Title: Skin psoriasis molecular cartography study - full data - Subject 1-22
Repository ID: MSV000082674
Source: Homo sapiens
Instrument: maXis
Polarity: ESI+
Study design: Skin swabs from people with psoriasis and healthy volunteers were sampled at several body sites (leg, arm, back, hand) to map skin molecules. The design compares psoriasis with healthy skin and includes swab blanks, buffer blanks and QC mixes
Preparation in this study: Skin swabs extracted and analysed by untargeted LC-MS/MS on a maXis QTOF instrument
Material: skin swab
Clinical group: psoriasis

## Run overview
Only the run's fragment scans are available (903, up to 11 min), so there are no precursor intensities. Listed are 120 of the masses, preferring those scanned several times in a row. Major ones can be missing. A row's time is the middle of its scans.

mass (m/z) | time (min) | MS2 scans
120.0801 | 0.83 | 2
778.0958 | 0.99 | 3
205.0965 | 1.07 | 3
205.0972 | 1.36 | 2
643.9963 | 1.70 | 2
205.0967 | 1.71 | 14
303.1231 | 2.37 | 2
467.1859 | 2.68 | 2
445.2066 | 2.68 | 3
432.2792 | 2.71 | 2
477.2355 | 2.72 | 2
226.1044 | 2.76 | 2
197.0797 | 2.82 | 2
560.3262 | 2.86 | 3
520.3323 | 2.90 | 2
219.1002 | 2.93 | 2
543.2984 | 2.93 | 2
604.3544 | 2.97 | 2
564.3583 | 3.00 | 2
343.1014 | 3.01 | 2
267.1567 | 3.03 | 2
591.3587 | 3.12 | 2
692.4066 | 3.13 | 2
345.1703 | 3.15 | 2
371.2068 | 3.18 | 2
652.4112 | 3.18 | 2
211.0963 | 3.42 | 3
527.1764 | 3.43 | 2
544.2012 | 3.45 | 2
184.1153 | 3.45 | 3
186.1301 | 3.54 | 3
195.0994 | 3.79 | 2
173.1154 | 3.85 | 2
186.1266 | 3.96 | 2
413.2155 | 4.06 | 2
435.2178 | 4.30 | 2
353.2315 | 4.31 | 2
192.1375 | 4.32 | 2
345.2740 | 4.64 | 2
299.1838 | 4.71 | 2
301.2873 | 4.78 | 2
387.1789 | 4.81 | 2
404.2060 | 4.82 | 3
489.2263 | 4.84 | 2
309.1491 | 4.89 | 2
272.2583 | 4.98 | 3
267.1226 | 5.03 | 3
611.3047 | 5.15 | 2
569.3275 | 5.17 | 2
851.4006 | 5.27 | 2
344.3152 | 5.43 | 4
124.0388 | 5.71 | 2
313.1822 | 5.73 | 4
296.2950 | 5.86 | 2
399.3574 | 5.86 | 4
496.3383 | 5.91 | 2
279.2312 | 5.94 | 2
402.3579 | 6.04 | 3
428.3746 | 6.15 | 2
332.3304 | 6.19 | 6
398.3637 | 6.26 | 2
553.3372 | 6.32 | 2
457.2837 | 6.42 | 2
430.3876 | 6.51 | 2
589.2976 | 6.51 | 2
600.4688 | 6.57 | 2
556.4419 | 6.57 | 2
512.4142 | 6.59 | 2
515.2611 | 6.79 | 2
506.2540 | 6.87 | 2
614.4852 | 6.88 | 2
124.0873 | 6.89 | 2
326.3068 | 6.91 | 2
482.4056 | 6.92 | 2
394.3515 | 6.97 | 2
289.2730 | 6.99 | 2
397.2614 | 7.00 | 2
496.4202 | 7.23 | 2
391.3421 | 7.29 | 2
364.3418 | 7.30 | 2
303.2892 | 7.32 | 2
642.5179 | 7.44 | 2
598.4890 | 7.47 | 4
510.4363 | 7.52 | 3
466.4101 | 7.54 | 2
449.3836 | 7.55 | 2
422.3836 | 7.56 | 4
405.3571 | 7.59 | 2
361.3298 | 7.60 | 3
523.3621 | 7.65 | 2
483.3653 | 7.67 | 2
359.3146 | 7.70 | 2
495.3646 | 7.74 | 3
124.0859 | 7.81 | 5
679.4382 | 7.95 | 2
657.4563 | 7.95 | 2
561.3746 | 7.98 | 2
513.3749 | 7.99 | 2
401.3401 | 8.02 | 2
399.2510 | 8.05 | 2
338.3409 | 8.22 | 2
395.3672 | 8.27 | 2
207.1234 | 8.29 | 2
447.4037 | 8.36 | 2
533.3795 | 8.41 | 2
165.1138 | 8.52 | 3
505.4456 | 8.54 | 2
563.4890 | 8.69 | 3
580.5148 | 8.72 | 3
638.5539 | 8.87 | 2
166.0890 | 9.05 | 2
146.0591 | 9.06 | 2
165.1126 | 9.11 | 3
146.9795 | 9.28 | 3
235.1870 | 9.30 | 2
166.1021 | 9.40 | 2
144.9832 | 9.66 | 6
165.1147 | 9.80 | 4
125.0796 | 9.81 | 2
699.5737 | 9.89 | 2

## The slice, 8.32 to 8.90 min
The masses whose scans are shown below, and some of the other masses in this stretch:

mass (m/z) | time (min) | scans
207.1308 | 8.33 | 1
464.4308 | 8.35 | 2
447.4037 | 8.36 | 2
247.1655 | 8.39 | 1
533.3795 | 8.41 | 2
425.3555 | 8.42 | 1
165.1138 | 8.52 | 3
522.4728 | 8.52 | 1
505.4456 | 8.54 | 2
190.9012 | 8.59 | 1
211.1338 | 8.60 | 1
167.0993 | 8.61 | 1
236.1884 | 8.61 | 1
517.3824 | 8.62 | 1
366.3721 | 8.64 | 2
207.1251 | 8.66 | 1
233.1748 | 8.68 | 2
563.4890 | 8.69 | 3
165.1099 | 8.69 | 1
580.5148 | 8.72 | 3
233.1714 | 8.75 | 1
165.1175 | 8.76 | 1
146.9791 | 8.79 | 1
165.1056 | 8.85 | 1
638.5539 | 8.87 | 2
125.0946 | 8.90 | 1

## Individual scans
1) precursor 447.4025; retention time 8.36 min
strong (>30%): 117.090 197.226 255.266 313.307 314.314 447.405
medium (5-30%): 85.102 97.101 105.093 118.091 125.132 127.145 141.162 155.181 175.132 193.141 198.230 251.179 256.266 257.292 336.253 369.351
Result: Ion C26H55O5+, likely [M+H]+ of C26H54O5; structure open.
Assigned peaks: 447.405 = C26H55O5+ precursor; 255.266 = C17H35O+; 197.226 = C14H29+; 175.132 = C9H19O3+; 125.132 = C9H17+; 117.090 = C6H13O2+; 97.101 = C7H13+; 85.102 = C6H13+
Possible structures for C26H54O5 [M+H]+ (probability): CCCCCCCCCCCCCCOCC(C)OCC(C)OCC(C)OCC(C)O (in silico): 0.15; CCCCCCCCCCC(CCC)OC(C)COC(C)COC(C)COC(C)CO: 0.06; not listed: 0.79

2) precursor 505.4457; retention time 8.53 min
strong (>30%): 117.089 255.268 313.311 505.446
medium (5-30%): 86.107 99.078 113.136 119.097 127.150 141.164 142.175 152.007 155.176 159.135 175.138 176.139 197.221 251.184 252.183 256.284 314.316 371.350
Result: By mass alone: 141.164 C10H21+.

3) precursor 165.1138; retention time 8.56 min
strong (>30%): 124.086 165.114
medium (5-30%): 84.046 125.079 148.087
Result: Ion formula C8H13N4+; adduct and structure open.
Assigned peaks: 165.114 = C8H13N4+ precursor; 148.087 = C8H10N3+; 124.086 = C6H10N3+

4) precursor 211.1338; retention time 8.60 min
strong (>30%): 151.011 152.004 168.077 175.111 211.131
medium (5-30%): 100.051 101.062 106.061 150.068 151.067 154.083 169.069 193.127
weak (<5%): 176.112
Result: Tentative composition C12H19O3+. This scan alone may not settle the call.
Assigned peaks: 211.131 = C12H19O3+ precursor; 175.111 = C12H15O+; 168.077 = C9H12O3+•; 150.068 = C9H10O2+•

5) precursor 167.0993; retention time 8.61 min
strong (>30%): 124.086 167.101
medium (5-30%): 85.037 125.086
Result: Ion C8H12N3O+, likely [M+H]+ of C8H11N3O; structure open. What was isolated is the M+1 isotope of that ion.

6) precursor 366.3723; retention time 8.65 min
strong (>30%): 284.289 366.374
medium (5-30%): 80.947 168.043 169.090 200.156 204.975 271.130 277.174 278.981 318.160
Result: Tentative composition C24H48NO+. This scan alone may not settle the call.

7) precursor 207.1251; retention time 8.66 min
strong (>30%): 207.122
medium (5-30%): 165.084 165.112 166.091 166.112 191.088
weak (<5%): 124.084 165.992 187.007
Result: Tentative composition C10H15N4O+. This scan alone may not settle the call.

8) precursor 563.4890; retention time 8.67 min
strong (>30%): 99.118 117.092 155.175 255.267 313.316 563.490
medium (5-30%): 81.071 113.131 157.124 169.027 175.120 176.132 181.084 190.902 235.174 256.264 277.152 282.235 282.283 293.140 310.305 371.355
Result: Ion formula C32H67O7+; adduct and structure open. This scan alone may not settle the call. Some main peaks are unassigned, so the spectrum may be mixed.

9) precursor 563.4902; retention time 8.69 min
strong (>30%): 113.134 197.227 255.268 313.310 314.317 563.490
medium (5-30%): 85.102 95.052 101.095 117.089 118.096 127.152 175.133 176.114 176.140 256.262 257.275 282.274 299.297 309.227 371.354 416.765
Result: Ion C32H67O7+, likely [M+H]+ of C32H66O7; structure open. Class: Organooxygen compounds. This scan alone may not settle the call.
Assigned peaks: 563.490 = C32H67O7+ precursor; 371.354 = C23H47O3+; 313.310 = C20H41O2+; 309.227 = C15H33O6+; 255.268 = C17H35O+; 197.227 = C14H29+; 175.133 = C9H19O3+; 101.095 = C6H13O+; 85.102 = C6H13+
Possible structures for C32H66O7 [M+H]+ (probability): CCCCCCCCCCCCCCOCC(C)OCC(C)OCC(C)OCC(C)OCC(C)OCC(C)O (in silico): 0.15; not listed: 0.85

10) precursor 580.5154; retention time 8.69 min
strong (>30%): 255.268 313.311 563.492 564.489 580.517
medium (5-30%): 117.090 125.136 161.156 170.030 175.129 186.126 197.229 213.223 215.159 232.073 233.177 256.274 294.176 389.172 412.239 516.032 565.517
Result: Appears at about the same time as scan 9, and together they fit one molecule, C32H66O7, as [M+H]+ there and [M+NH4]+ here. The ion is then C32H70NO7+.

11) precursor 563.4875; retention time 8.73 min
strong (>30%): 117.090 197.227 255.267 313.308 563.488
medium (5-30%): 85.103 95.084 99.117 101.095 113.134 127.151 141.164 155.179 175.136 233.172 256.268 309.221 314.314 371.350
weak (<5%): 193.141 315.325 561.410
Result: Ion C32H67O7+, likely [M+H]+ of C32H66O7; structure open. Class: Organooxygen compounds.
Assigned peaks: 563.488 = C32H67O7+ precursor; 371.350 = C23H47O3+; 315.325 = C20H43O2+; 313.308 = C20H41O2+; 255.267 = C17H35O+; 197.227 = C14H29+; 155.179 = C11H23+; 141.164 = C10H21+; 117.090 = C6H13O2+; 101.095 = C6H13O+; 99.117 = C7H15+; 95.084 = C7H11+
Possible structures for C32H66O7 [M+H]+ (probability): CCCCCCCCCCCCCCOCC(C)OCC(C)OCC(C)OCC(C)OCC(C)OCC(C)O (in silico): 0.19; not listed: 0.81

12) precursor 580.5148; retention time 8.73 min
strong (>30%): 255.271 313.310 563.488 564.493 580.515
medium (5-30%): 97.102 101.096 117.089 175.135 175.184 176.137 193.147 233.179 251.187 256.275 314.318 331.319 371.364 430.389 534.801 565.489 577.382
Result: Appears at about the same time as scan 9, and together they fit one molecule, C32H66O7, as [M+H]+ there and [M+NH4]+ here. So this ion is probably C32H70NO7+.
Assigned peaks: 580.515 = C32H70NO7+ precursor; 563.488 = C32H67O7+; 331.319 = C20H43O3+; 313.310 = C20H41O2+; 193.147 = C12H19NO+•; 175.135 = C12H17N+•; 101.096 = C6H13O+; 97.102 = C7H13+

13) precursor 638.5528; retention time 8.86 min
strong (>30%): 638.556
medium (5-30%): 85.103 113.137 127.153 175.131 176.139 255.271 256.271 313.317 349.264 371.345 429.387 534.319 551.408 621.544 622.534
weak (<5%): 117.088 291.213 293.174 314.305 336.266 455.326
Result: No annotation.

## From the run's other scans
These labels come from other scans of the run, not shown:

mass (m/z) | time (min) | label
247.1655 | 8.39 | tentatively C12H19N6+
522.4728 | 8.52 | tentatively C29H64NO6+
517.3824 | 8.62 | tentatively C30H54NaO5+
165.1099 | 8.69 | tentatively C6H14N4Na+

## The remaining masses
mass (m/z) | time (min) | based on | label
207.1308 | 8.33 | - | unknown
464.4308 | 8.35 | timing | probably [M+NH4]+ of the molecule that gives 447.4037 (C26H54O5)
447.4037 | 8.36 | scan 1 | probably C26H54O5 [M+H]+
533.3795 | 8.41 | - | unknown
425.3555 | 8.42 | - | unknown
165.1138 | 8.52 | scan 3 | C8H13N4+
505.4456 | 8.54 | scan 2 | unknown
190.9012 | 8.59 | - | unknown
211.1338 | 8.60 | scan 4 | tentatively C12H19O3+
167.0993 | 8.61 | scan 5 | perhaps an isotope peak of C8H12N3O+
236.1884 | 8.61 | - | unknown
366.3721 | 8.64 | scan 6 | tentatively C24H48NO+
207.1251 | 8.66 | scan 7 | tentatively C10H15N4O+
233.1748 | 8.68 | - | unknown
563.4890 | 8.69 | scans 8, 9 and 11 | probably C32H66O7 [M+H]+
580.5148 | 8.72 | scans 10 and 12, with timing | probably [M+NH4]+ of the molecule that gives 563.4890 (C32H66O7)
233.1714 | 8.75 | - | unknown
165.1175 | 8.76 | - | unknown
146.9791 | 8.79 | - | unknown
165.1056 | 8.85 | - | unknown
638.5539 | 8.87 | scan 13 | unknown
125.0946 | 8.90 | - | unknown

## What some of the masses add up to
- At 8.36 min, 2 masses probably come from one molecule, C26H54O5: 447.4037 [M+H]+ and 464.4308 [M+NH4]+.
- At 8.69 min, 2 masses probably come from one molecule, C32H66O7: 563.4890 [M+H]+ and 580.5148 [M+NH4]+.